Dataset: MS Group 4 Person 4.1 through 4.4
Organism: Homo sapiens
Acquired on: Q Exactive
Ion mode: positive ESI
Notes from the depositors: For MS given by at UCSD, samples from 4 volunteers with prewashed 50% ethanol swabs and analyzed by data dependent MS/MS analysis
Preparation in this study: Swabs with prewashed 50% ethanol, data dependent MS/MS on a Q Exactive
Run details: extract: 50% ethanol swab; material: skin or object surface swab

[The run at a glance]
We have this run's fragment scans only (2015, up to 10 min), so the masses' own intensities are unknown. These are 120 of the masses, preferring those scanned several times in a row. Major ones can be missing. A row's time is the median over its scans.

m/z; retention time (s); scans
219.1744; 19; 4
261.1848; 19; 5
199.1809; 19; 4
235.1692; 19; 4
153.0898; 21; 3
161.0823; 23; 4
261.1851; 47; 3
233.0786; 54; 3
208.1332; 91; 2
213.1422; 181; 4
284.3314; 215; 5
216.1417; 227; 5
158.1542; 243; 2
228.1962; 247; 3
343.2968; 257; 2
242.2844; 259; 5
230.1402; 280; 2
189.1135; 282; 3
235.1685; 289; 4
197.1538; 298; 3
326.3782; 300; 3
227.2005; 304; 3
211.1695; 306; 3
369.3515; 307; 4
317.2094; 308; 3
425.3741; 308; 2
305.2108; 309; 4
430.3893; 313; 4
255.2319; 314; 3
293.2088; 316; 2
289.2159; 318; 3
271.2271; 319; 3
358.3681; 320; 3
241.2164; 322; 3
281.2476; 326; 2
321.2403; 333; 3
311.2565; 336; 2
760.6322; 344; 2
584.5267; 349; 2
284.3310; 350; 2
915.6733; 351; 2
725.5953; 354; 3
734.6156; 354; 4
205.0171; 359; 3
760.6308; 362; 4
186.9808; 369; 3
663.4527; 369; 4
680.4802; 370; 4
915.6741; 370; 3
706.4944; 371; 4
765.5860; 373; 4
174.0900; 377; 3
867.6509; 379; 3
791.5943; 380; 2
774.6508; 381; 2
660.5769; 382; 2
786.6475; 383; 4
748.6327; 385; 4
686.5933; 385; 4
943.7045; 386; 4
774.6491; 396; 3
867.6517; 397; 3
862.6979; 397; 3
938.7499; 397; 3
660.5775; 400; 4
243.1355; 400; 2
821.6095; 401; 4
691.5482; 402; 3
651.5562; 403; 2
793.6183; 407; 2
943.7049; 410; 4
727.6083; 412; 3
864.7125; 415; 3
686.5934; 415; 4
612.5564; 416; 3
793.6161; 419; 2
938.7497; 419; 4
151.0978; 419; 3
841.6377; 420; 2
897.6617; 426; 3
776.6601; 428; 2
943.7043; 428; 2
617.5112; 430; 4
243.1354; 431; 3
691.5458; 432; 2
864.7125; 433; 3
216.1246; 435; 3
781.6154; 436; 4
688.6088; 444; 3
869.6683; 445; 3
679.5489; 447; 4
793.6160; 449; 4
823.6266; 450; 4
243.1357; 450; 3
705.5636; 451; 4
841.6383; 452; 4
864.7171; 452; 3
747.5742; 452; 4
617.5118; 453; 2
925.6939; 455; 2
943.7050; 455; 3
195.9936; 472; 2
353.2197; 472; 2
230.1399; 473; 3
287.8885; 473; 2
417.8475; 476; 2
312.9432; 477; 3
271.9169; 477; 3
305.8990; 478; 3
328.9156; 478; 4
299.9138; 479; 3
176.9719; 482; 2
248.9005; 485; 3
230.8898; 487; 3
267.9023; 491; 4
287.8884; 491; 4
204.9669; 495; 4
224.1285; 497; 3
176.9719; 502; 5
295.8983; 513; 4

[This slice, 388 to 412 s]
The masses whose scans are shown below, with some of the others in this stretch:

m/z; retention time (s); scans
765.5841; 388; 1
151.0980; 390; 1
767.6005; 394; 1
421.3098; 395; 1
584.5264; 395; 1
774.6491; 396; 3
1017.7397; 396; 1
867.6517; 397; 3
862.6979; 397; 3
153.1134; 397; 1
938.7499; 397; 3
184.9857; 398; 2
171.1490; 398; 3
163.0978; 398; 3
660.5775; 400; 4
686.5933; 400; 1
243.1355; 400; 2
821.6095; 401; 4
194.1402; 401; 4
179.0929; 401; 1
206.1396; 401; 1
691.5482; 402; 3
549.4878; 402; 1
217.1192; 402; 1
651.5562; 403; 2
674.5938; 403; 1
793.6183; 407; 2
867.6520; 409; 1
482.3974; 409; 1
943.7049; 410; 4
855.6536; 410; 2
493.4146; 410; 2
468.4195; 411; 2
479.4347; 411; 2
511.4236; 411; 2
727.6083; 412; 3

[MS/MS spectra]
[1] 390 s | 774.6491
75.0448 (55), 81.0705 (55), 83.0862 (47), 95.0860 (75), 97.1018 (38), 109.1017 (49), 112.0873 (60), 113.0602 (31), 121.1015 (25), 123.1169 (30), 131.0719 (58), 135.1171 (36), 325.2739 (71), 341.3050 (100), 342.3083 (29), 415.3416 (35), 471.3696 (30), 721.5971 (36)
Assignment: Low-mass fragments fit 135.1171 C10H15+, 123.1169 C9H15+, 121.1015 C9H13+, 113.0602 C6H9O2+, 112.0873 C5H10N3+, 109.1017 C8H13+, 97.1018 C7H13+, 95.0860 C7H11+, 83.0862 C6H11+, 81.0705 C6H9+, 75.0448 C3H7O2+.

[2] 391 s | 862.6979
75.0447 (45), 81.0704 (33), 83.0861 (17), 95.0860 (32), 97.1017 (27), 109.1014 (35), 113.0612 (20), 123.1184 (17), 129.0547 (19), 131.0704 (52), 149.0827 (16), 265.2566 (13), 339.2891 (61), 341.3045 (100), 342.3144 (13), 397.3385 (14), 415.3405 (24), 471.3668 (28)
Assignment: Low-mass fragments fit 149.0827 C7H9N4+, 109.1014 C8H13+, 97.1017 C7H13+, 95.0860 C7H11+, 83.0861 C6H11+, 81.0704 C6H9+, 75.0447 C3H7O2+.

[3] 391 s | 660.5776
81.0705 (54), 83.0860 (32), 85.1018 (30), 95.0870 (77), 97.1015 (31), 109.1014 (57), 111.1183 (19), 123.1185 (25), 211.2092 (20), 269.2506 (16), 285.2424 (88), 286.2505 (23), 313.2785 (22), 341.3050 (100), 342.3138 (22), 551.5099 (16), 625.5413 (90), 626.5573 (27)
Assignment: Ion formula C38H78NO7+; adduct and structure open.

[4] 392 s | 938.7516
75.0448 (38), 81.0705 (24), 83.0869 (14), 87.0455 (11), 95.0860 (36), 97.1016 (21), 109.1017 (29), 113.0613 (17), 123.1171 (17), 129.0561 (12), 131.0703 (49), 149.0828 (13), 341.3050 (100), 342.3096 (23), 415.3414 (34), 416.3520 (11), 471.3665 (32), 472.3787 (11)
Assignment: Low-mass fragments fit 149.0828 C7H9N4+, 123.1171 C9H15+, 109.1017 C8H13+, 97.1016 C7H13+, 95.0860 C7H11+, 81.0705 C6H9+, 75.0448 C3H7O2+.

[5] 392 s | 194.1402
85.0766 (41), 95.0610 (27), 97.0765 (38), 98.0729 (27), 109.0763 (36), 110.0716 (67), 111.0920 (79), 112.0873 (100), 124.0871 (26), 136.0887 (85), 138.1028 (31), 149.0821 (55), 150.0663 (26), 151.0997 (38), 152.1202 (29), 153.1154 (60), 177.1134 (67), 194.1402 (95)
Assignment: Ion formula C9H16N5+; adduct and structure open. (p = 0.99).
Fragment ions: 194.1402: C9H16N5+ precursor; 149.0821: C7H9N4+; 138.1028: C7H12N3+; 124.0871: C6H10N3+; 112.0873: C5H10N3+; 111.0920: C6H11N2+; 110.0716: C5H8N3+; 109.0763: C6H9N2+; 97.0765: C5H9N2+; 95.0610: C5H7N2+; 85.0766: C4H9N2+

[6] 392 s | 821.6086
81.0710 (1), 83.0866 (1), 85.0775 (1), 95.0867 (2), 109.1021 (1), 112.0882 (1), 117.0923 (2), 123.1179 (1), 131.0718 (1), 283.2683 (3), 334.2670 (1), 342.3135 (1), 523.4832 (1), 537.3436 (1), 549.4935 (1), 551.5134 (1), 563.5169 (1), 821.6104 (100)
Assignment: Low-mass fragments fit 123.1179 C9H15+, 109.1021 C8H13+.

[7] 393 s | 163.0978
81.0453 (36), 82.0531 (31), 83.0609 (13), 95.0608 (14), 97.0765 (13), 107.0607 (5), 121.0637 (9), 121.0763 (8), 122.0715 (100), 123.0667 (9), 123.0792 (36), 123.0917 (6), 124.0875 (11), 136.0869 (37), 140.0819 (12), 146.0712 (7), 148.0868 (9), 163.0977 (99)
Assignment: Ion formula C8H11N4+; adduct and structure open. (p = 1.00).
Fragment ions: 163.0977: C8H11N4+ precursor; 146.0712: C8H8N3+; 136.0869: C7H10N3+; 124.0875: C6H10N3+; 123.0917: C7H11N2+; 123.0792: C6H9N3+•; 123.0667: C5H7N4+; 122.0715: C6H8N3+; 121.0763: C7H9N2+; 107.0607: C6H7N2+; 97.0765: C5H9N2+; 95.0608: C5H7N2+; 83.0609: C4H7N2+; 81.0453: C4H5N2+

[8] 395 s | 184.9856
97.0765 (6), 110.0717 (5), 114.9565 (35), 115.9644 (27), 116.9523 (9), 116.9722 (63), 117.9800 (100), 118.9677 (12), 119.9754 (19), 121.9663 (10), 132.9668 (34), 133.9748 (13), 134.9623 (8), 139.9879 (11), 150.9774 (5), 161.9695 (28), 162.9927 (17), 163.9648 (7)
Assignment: Likely inorganic or metal-containing ion. (p = 0.80)

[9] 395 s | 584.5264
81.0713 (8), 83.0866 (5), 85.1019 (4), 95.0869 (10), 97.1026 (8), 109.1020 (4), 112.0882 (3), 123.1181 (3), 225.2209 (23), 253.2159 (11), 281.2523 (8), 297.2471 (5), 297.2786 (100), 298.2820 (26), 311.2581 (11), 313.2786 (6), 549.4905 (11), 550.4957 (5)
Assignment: Best ion formula, uncertain: C35H70NO5+. This spectrum alone may not be enough to confirm it.

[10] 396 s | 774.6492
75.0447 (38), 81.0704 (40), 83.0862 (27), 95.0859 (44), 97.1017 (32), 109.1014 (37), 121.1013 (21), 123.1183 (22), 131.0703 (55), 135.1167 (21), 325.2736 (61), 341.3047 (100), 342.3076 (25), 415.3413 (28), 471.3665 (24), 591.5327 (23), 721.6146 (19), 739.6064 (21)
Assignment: Low-mass fragments fit 121.1013 C9H13+, 109.1014 C8H13+, 97.1017 C7H13+, 95.0859 C7H11+, 83.0862 C6H11+, 81.0704 C6H9+, 75.0447 C3H7O2+.

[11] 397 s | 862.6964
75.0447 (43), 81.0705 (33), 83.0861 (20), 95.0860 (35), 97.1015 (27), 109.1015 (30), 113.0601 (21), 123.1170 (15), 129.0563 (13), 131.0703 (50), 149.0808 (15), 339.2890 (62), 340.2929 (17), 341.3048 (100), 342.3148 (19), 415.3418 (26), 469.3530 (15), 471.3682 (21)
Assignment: Low-mass fragments fit 123.1170 C9H15+, 113.0601 C6H9O2+, 109.1015 C8H13+, 97.1015 C7H13+, 95.0860 C7H11+, 83.0861 C6H11+, 81.0705 C6H9+, 75.0447 C3H7O2+.

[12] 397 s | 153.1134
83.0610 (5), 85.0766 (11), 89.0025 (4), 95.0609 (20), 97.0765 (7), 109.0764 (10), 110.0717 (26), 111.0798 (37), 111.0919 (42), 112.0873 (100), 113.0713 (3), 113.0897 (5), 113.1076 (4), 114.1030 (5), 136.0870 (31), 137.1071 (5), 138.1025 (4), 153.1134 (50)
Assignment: Ion formula C7H13N4+; adduct and structure open. (p = 1.00).
Fragment ions: 153.1134: C7H13N4+ precursor; 136.0870: C7H10N3+; 114.1030: C5H12N3+; 112.0873: C5H10N3+; 111.0919: C6H11N2+; 110.0717: C5H8N3+; 109.0764: C6H9N2+; 97.0765: C5H9N2+; 95.0609: C5H7N2+; 85.0766: C4H9N2+; 83.0610: C4H7N2+

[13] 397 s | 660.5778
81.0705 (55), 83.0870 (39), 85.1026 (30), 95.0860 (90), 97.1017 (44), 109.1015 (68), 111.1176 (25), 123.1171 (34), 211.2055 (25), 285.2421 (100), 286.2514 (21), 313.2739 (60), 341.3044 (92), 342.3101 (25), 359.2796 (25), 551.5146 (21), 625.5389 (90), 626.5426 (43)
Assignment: Low-mass fragments fit 123.1171 C9H15+, 111.1176 C8H15+, 109.1015 C8H13+, 97.1017 C7H13+, 95.0860 C7H11+, 81.0705 C6H9+.

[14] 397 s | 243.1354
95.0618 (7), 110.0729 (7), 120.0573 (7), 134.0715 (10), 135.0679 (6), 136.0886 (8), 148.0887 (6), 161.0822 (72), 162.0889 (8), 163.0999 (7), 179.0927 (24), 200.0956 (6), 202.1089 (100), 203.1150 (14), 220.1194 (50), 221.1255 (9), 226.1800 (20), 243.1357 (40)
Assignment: Ion formula C12H15N6+; adduct and structure open. Another ion of the same compound would help confirm this. (p = 0.97).
Fragment ions: 243.1357: C12H15N6+ precursor; 202.1089: C10H12N5+; 161.0822: C8H9N4+; 135.0679: C6H7N4+; 134.0715: C7H8N3+; 95.0618: C5H7N2+

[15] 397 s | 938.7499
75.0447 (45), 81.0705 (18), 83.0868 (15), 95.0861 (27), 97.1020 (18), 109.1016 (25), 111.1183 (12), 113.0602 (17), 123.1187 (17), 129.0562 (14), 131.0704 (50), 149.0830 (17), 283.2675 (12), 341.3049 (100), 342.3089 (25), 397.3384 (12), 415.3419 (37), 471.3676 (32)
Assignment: Low-mass fragments fit 149.0830 C7H9N4+, 113.0602 C6H9O2+, 109.1016 C8H13+, 97.1020 C7H13+, 95.0861 C7H11+, 81.0705 C6H9+, 75.0447 C3H7O2+.

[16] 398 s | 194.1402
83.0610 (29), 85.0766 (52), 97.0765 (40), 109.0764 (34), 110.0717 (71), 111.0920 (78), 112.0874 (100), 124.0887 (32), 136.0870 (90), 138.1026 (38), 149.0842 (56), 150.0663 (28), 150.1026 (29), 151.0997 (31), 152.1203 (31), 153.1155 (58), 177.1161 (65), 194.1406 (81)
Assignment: Ion formula C9H16N5+; adduct and structure open. (p = 0.99).
Fragment ions: 194.1406: C9H16N5+ precursor; 150.1026: C8H12N3+; 138.1026: C7H12N3+; 136.0870: C7H10N3+; 112.0874: C5H10N3+; 111.0920: C6H11N2+; 110.0717: C5H8N3+; 109.0764: C6H9N2+; 97.0765: C5H9N2+; 85.0766: C4H9N2+; 83.0610: C4H7N2+

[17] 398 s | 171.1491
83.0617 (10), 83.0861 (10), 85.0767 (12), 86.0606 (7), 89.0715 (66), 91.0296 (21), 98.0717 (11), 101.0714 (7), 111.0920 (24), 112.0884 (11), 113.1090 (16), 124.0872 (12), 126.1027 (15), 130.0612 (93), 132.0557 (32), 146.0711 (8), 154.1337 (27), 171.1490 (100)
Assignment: Best ion formula, uncertain: C9H19N2O+. This spectrum alone may not be enough to confirm it.

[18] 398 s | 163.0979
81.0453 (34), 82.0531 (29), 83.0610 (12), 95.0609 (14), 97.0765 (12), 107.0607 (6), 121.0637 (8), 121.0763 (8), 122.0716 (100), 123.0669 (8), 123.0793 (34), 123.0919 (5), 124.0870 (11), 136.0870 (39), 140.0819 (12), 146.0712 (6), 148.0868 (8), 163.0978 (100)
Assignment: Ion formula C8H11N4+; adduct and structure open. (p = 1.00).
Fragment ions: 163.0978: C8H11N4+ precursor; 146.0712: C8H8N3+; 136.0870: C7H10N3+; 124.0870: C6H10N3+; 123.0919: C7H11N2+; 123.0793: C6H9N3+•; 123.0669: C5H7N4+; 122.0716: C6H8N3+; 121.0763: C7H9N2+; 107.0607: C6H7N2+; 97.0765: C5H9N2+; 95.0609: C5H7N2+; 83.0610: C4H7N2+; 81.0453: C4H5N2+

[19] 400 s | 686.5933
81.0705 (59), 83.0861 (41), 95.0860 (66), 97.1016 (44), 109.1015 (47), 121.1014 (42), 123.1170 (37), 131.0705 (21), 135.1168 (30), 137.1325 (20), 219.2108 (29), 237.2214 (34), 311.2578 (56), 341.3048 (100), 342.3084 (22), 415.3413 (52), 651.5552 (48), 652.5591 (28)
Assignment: Ion formula C40H80NO7+; adduct and structure open. (p = 0.99).
Fragment ions: 237.2214: C16H29O+; 219.2108: C16H27+; 137.1325: C10H17+; 135.1168: C10H15+; 131.0705: C6H11O3+; 123.1170: C9H15+; 121.1014: C9H13+; 109.1015: C8H13+; 97.1016: C7H13+; 95.0860: C7H11+; 83.0861: C6H11+; 81.0705: C6H9+

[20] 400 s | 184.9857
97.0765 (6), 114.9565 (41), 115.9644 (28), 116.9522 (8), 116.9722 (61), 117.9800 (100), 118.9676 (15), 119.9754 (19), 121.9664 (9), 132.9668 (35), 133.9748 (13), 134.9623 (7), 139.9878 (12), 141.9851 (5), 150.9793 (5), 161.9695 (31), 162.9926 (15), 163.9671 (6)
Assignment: Likely inorganic or metal-containing ion. (p = 0.80)

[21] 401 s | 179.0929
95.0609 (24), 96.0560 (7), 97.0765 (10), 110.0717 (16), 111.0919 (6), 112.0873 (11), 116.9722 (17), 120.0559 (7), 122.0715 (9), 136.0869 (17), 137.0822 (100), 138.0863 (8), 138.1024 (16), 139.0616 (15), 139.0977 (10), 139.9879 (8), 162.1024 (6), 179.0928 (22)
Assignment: C8H11N4O+; most likely C8H10N4O as [M+H]+. No structure assigned. (p = 0.84).
Fragment ions: 179.0928: C8H11N4O+ precursor; 139.0616: C5H7N4O+; 137.0822: C6H9N4+; 136.0869: C7H10N3+; 122.0715: C6H8N3+; 120.0559: C6H6N3+; 112.0873: C5H10N3+; 111.0919: C6H11N2+; 110.0717: C5H8N3+; 97.0765: C5H9N2+; 96.0560: C4H6N3+; 95.0609: C5H7N2+

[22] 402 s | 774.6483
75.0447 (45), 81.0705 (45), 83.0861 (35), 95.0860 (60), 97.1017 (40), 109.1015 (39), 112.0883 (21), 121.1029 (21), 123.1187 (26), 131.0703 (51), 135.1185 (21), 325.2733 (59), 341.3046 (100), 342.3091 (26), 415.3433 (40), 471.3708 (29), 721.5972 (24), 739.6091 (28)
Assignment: Low-mass fragments fit 109.1015 C8H13+, 97.1017 C7H13+, 95.0860 C7H11+, 83.0861 C6H11+, 81.0705 C6H9+, 75.0447 C3H7O2+.

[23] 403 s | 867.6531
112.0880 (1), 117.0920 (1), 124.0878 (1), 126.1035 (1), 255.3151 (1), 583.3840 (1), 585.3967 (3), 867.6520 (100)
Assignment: Low-mass fragments fit 124.0878 C6H10N3+, 117.0920 C6H13O2+.

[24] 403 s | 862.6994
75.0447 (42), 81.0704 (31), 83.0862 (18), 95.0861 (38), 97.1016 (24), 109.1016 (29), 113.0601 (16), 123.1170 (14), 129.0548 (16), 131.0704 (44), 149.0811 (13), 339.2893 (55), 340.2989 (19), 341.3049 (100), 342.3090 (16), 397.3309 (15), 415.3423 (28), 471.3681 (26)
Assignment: Low-mass fragments fit 129.0548 C6H9O3+, 123.1170 C9H15+, 113.0601 C6H9O2+, 109.1016 C8H13+, 97.1016 C7H13+, 95.0861 C7H11+, 83.0862 C6H11+, 81.0704 C6H9+, 75.0447 C3H7O2+.

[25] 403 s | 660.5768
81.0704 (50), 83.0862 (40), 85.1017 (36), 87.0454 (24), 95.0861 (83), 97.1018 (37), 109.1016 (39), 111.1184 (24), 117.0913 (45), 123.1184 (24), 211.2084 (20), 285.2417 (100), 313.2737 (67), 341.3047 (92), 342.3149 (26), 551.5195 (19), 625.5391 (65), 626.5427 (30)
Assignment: C38H78NO7+; most likely C38H74O7 as [M+NH4]+. No structure assigned.

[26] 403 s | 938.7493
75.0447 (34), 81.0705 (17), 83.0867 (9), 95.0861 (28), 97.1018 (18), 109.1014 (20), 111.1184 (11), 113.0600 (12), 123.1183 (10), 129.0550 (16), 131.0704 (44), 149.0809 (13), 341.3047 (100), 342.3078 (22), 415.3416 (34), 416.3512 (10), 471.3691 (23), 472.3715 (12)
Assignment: Low-mass fragments fit 129.0550 C6H9O3+, 113.0600 C6H9O2+, 109.1014 C8H13+, 97.1018 C7H13+, 95.0861 C7H11+, 81.0705 C6H9+, 75.0447 C3H7O2+.

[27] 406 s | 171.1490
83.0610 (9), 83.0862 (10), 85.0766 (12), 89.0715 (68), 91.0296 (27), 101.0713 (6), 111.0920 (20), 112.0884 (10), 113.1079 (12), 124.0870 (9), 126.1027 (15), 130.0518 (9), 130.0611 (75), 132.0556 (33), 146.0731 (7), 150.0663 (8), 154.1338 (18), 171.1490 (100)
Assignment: Best ion formula, uncertain: C9H19N2O+. This spectrum alone may not be enough to confirm it.

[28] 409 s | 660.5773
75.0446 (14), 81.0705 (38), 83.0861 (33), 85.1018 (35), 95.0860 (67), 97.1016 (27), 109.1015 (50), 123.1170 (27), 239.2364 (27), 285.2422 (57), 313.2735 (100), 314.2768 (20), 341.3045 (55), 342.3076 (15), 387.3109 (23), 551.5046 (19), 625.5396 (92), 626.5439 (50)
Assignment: C38H78NO7+; most likely C38H74O7 as [M+NH4]+. No structure assigned.

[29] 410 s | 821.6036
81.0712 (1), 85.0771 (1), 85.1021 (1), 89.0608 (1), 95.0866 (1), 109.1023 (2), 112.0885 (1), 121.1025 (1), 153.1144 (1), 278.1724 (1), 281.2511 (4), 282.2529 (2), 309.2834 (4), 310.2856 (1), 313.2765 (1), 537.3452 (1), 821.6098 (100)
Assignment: Low-mass fragments fit 153.1144 C7H13N4+, 85.1021 C6H13+.

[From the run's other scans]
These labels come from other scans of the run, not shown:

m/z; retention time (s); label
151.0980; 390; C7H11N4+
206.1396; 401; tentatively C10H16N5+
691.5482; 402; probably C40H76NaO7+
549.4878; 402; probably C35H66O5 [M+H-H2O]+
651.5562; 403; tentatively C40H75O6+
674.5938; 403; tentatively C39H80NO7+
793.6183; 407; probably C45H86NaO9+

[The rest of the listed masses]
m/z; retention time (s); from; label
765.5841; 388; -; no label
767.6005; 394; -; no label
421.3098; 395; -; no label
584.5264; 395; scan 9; tentatively C35H70NO5+
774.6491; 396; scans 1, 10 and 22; no label
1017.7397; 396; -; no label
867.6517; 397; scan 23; no label
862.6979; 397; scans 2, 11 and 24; no label
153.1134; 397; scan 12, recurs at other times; C7H13N4+ (perhaps background, or a peak's tail)
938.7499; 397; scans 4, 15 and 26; no label
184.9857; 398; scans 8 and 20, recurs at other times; probably an inorganic or metal-containing ion (perhaps background, or a peak's tail)
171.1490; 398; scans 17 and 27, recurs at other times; tentatively C9H19N2O+ (perhaps background, or a peak's tail)
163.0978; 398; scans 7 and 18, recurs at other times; C8H11N4+ (perhaps background, or a peak's tail)
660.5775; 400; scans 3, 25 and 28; probably C38H74O7 [M+NH4]+
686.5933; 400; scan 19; C40H80NO7+
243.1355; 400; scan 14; probably C12H15N6+
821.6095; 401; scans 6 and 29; no label
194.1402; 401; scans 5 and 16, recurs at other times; C9H16N5+ (perhaps background, or a peak's tail)
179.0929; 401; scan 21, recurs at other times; probably C8H10N4O [M+H]+ (perhaps background, or a peak's tail)
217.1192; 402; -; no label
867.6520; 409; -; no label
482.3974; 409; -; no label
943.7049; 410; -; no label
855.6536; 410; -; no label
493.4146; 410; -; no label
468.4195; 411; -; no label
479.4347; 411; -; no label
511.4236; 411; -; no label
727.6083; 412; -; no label